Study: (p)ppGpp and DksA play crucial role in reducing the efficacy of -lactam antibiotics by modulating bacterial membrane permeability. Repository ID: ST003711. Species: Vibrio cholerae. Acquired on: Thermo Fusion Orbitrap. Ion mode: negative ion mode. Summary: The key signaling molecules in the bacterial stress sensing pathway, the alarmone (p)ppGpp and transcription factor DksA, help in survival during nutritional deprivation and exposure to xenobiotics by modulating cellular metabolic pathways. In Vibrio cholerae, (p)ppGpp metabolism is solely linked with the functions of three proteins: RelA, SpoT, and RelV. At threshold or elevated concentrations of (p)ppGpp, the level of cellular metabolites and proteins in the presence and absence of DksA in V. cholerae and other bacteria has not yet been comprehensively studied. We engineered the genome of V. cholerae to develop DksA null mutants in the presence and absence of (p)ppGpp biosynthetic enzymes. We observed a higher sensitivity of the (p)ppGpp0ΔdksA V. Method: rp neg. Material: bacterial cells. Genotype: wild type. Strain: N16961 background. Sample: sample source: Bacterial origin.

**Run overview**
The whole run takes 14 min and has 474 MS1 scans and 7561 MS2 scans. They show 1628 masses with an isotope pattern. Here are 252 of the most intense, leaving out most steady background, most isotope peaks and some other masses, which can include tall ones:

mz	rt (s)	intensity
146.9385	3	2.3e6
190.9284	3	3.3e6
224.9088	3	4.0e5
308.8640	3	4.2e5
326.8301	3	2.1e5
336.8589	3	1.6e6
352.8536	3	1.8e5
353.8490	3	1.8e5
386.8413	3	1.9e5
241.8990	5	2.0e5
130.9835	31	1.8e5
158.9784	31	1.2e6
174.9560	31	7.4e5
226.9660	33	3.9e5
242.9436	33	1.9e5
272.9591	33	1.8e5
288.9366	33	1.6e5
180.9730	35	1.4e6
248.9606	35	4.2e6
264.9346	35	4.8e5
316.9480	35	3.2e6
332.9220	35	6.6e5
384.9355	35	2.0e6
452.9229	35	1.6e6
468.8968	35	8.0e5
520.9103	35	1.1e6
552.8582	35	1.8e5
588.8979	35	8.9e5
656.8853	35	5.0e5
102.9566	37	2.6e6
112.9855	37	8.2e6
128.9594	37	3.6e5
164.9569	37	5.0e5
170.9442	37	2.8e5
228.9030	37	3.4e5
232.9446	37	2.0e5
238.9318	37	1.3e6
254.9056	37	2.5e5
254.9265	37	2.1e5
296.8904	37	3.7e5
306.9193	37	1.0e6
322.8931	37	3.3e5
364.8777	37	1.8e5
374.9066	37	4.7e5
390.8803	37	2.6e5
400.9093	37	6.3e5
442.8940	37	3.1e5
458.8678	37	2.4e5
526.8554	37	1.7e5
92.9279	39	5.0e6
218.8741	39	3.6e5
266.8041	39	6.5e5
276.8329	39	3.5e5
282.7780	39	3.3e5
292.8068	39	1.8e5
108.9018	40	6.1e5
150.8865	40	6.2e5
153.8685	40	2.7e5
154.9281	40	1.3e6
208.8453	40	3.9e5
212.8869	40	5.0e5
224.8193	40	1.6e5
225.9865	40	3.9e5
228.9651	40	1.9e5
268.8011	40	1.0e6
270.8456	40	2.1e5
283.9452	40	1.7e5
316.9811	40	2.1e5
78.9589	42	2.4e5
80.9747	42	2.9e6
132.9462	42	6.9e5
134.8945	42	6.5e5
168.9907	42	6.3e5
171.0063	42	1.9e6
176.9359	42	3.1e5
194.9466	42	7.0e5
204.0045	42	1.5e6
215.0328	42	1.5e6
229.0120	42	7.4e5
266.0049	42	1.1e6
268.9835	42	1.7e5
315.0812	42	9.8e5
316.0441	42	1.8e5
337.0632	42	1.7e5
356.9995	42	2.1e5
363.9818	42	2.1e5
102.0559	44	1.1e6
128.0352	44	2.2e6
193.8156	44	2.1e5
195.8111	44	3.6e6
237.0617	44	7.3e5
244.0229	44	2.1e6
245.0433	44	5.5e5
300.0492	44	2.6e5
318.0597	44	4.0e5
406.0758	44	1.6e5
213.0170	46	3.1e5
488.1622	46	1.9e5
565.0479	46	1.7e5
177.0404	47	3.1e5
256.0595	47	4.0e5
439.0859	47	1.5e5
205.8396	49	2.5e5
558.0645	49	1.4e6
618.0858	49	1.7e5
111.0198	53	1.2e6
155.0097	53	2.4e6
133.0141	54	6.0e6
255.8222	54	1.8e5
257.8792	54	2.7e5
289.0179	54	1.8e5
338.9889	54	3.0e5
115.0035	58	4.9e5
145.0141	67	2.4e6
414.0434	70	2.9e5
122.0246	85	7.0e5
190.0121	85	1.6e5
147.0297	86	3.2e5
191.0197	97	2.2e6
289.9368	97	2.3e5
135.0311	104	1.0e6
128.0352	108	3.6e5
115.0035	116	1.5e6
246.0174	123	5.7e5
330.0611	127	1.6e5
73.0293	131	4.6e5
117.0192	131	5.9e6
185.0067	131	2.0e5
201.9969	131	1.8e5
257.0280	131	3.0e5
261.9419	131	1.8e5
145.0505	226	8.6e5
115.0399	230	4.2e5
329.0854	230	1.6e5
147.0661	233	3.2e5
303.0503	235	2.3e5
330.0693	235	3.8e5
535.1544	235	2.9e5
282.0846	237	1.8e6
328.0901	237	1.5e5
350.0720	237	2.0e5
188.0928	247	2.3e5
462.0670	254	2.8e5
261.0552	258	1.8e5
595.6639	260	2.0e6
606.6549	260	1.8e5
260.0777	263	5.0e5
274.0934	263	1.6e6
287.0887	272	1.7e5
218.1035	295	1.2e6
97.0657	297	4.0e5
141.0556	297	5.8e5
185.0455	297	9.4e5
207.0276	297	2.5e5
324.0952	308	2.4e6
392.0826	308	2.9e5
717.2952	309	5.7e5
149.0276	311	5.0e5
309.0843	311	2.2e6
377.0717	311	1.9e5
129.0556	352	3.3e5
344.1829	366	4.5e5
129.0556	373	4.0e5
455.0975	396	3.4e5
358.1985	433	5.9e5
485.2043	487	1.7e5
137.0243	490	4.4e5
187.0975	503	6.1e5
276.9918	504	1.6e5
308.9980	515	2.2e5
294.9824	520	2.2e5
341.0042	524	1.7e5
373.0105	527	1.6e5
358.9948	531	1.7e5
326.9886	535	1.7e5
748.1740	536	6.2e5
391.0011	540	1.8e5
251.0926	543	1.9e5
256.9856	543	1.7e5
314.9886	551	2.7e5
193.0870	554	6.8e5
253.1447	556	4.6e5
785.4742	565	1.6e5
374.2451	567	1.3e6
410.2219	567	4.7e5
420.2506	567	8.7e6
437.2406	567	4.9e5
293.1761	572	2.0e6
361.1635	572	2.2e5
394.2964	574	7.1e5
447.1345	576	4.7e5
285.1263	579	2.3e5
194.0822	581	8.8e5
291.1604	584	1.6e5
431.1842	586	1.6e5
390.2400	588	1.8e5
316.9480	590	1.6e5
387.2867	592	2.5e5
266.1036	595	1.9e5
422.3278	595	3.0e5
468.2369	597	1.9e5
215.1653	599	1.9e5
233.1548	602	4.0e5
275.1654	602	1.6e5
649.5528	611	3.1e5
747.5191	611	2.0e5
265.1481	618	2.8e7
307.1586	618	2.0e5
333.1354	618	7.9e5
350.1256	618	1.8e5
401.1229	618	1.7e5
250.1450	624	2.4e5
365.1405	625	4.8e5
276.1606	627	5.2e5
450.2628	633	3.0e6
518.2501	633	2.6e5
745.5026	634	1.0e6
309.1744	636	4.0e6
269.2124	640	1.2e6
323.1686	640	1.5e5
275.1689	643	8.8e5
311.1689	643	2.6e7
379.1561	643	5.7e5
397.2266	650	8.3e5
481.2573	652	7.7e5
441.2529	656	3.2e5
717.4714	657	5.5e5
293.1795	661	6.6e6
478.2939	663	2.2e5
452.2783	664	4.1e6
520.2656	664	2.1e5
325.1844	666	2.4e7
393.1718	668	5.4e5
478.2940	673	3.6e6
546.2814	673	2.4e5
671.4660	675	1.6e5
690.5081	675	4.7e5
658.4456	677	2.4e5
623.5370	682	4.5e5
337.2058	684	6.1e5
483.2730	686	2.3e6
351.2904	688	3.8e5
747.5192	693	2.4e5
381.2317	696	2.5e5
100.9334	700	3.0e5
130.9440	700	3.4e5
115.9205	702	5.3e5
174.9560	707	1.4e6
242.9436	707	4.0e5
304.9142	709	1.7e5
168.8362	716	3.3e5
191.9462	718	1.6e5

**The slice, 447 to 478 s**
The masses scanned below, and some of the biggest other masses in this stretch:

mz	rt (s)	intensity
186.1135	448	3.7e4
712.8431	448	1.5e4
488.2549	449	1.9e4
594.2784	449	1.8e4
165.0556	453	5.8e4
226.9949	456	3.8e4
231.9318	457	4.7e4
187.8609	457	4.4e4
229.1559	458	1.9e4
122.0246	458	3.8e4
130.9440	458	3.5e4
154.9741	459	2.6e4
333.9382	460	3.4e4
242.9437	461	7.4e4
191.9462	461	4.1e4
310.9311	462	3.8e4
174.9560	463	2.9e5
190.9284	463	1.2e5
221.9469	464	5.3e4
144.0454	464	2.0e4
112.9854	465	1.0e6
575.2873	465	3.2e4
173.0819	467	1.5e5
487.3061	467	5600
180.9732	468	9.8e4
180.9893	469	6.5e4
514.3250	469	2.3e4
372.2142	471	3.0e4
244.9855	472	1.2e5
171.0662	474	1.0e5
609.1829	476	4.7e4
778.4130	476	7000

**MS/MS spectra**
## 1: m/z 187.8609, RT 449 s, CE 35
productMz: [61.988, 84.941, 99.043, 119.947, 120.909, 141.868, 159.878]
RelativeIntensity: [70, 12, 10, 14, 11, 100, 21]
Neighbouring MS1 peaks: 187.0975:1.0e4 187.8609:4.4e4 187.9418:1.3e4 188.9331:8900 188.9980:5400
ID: Reads as inorganic or metal-containing ion. Estimated probability 0.80.

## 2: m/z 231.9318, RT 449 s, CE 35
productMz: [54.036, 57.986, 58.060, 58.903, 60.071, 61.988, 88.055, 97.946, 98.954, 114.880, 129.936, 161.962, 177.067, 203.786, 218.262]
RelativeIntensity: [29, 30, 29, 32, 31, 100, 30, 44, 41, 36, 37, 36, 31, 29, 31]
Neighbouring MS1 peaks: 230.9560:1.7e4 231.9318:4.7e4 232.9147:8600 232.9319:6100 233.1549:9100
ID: Reads as inorganic or metal-containing ion. A better scan would help confirm this. Estimated probability 0.78.

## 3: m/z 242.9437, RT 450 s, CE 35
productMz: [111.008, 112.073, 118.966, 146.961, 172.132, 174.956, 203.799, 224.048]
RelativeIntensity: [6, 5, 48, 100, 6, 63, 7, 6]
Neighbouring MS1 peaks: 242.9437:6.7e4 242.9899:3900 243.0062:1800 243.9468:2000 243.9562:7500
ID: Reads as inorganic or metal-containing ion. A better scan would help confirm this. Estimated probability 0.78.

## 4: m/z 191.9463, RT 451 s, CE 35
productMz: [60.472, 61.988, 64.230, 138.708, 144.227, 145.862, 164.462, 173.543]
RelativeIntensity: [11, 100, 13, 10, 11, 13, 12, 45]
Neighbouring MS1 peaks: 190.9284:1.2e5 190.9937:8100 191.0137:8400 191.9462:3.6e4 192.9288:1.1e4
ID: Reads as inorganic or metal-containing ion. A better scan would help confirm this. Estimated probability 0.78.

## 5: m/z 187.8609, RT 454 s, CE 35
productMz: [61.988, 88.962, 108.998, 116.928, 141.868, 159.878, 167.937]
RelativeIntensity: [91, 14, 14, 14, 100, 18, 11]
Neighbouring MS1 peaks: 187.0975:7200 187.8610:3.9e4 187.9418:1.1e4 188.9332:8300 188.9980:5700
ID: Reads as inorganic or metal-containing ion. Estimated probability 0.80.

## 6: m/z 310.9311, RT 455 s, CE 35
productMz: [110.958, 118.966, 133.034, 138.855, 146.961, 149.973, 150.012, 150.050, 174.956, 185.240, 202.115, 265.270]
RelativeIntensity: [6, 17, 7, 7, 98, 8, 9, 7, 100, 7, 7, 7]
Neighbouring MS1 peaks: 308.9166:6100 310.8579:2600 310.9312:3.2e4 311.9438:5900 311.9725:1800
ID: Reads as inorganic or metal-containing ion. Estimated probability 0.80.

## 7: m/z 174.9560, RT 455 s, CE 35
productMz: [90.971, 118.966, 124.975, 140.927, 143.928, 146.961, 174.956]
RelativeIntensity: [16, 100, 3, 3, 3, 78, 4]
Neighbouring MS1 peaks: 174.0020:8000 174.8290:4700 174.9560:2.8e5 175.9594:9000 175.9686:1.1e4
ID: Reads as calcium adduct ion (CaC3H3O6-). Estimated probability 0.89.

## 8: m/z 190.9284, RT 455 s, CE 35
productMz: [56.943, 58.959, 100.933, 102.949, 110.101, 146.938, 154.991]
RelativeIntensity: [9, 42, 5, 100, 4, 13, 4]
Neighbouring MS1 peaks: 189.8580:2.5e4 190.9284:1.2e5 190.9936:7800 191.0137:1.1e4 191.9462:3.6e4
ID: Reads as inorganic or metal-containing ion. Estimated probability 0.80.

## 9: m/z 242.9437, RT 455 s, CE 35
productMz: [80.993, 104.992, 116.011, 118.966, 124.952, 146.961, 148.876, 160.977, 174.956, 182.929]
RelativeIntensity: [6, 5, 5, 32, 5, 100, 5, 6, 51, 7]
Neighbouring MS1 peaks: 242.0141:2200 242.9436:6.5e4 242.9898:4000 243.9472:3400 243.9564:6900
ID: Reads as inorganic or metal-containing ion. A better scan would help confirm this. Estimated probability 0.78.

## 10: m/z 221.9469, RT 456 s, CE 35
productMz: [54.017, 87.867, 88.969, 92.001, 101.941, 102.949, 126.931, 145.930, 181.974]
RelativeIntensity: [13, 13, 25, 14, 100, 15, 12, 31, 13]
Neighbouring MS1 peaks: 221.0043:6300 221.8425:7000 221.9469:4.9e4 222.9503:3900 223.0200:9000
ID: Reads as inorganic or metal-containing ion. Estimated probability 0.80.

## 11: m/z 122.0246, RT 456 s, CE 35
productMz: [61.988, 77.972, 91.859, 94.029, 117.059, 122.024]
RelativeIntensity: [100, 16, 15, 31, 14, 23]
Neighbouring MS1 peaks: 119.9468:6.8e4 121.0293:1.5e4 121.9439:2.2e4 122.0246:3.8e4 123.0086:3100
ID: Tentative composition C6H4NO2-. A better scan would help confirm this. Some main peaks are unassigned, so the spectrum may be mixed.

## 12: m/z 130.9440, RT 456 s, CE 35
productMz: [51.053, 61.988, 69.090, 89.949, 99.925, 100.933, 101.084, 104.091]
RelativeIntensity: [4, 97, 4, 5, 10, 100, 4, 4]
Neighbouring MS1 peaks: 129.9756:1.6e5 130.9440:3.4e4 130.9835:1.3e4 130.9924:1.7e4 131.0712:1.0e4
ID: Reads as inorganic or metal-containing ion. Estimated probability 0.80. The spectrum may be mixed.

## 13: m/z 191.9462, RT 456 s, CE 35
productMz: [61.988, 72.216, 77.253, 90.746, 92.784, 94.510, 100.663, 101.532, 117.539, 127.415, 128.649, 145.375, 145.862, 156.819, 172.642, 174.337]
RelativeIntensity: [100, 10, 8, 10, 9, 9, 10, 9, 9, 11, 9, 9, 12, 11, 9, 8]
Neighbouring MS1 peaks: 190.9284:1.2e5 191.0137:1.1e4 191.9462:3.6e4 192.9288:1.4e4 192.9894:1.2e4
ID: Reads as inorganic or metal-containing ion. A better scan would help confirm this. Estimated probability 0.78.

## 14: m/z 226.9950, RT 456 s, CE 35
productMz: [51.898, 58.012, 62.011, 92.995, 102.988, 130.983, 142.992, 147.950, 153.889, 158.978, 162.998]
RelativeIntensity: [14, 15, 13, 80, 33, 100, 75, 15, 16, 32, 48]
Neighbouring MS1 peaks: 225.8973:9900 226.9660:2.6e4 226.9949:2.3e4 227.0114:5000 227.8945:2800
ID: Tentative composition C5H2F7O2-. This spectrum alone may not be enough to confirm it. Some main peaks are unassigned, so the spectrum may be mixed. The spectrum may be mixed.

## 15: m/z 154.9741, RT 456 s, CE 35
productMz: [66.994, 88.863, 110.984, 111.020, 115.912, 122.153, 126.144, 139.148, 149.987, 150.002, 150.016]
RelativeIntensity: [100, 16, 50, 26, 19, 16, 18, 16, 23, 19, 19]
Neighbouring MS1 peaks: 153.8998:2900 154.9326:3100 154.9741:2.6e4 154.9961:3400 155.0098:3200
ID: Precursor loses CO2 to 110.984.

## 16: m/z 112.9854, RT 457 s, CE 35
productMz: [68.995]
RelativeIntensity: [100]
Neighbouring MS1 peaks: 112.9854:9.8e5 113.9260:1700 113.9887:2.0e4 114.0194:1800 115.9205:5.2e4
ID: [M-H]- of C2HF3O2; best candidate, uncertain: Trifluoroacetic acid, O=C(O)C(F)(F)F. Estimated probability 0.60.
Structure candidates for C2HF3O2 [M-H]-, most likely first: Trifluoroacetic acid, O=C(O)C(F)(F)F (0.60); none of these (0.40)
Annotated peaks: m/z 68.995 CF3- loss of CO2

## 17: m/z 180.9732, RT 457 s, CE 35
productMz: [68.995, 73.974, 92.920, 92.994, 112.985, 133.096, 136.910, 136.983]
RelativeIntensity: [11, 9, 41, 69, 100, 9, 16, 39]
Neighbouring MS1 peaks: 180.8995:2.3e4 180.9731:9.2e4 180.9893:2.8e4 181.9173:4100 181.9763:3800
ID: Reads as inorganic or metal-containing ion. Estimated probability 0.80.

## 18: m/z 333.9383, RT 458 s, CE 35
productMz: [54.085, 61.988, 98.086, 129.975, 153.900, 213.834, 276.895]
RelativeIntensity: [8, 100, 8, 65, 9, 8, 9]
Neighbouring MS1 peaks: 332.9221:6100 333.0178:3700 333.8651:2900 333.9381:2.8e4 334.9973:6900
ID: Reads as salt cluster ion (C4NO7F6Na2-). Estimated probability 0.96.

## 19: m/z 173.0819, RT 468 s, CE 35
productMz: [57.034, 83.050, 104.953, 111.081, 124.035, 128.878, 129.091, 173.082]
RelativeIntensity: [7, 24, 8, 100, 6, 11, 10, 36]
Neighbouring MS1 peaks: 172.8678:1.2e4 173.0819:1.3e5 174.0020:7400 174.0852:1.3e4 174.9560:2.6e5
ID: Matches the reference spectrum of Suberic acid. Formula C8H14O4, ion [M-H]-, structure O=C(O)CCCCCCC(=O)O.
Annotated peaks: m/z 57.034 C3H5O-; m/z 83.050 C5H7O- loss of C3H6O3; m/z 111.081 C7H11O- loss of CH2O3; m/z 129.091 C7H13O2- loss of CO2; m/z 173.082 C8H13O4- (precursor)

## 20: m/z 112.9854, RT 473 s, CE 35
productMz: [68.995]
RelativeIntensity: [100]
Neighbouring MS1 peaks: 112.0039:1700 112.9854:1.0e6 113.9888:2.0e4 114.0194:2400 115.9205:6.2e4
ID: Composition C2F3O2-; not identified further. May be an in-source fragment. Estimated probability 0.97.
Annotated peaks: m/z 68.995 CF3- loss of CO2

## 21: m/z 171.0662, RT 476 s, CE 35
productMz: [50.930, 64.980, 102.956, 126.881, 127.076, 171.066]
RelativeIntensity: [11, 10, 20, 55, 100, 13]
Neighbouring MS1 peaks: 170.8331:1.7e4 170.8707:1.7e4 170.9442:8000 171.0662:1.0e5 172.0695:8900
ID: Likely formula C8H12O4 ([M-H]-, ion C8H11O4-). Estimated probability 0.98.
Structure candidates for C8H12O4 [M-H]-, most likely first: 1,4-Cyclohexanedicarboxylic acid, O=C(O)C1CCC(C(=O)O)CC1 (0.20); cyclohexane-1,1-dicarboxylic acid, O=C(O)C1(C(=O)O)CCCCC1 (0.07); 1,2-Cyclohexanedicarboxylic acid, O=C(O)C1CCCCC1C(=O)O (0.06); 1,3-Cyclohexanedicarboxylic acid, O=C(O)C1CCCC(C(=O)O)C1 (0.05); none of these (0.62)
Annotated peaks: m/z 127.076 C7H11O2- loss of CO2; m/z 171.066 C8H11O4- (precursor)

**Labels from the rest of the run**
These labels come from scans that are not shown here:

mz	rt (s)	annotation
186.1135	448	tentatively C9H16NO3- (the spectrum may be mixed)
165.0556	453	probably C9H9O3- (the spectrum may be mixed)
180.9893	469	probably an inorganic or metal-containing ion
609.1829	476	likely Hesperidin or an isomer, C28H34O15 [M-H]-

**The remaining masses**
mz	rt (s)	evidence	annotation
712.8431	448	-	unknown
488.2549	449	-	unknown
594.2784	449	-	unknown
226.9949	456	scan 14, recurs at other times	tentatively C5H2F7O2- (the spectrum may be mixed) (perhaps background, or a peak's tail)
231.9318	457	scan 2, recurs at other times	probably an inorganic or metal-containing ion (perhaps background, or a peak's tail)
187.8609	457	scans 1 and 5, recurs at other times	probably an inorganic or metal-containing ion (perhaps background, or a peak's tail)
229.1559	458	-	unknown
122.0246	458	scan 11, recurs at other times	tentatively C6H4NO2- (the spectrum may be mixed) (perhaps background, or a peak's tail)
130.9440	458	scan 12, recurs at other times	probably an inorganic or metal-containing ion (perhaps background, or a peak's tail)
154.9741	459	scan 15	unknown
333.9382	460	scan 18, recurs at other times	probably a salt cluster ion (perhaps background, or a peak's tail)
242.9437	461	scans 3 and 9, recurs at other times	probably an inorganic or metal-containing ion (perhaps background, or a peak's tail)
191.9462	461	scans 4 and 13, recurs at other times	probably an inorganic or metal-containing ion (perhaps background, or a peak's tail)
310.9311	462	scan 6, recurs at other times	probably an inorganic or metal-containing ion (perhaps background, or a peak's tail)
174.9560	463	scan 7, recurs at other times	probably a calcium adduct ion (perhaps background, or a peak's tail)
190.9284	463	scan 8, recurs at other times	probably an inorganic or metal-containing ion (perhaps background, or a peak's tail)
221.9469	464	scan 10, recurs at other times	probably an inorganic or metal-containing ion (perhaps background, or a peak's tail)
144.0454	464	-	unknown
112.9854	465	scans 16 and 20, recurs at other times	tentatively Trifluoroacetic acid, C2HF3O2 [M-H]-, usually a lab contaminant (perhaps background, or a peak's tail)
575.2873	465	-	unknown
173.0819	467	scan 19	putatively Suberic acid, C8H14O4 [M-H]-
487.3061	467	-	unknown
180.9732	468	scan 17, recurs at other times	probably an inorganic or metal-containing ion (perhaps background, or a peak's tail)
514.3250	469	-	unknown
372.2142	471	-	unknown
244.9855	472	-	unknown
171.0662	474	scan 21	probably C8H12O4 [M-H]-
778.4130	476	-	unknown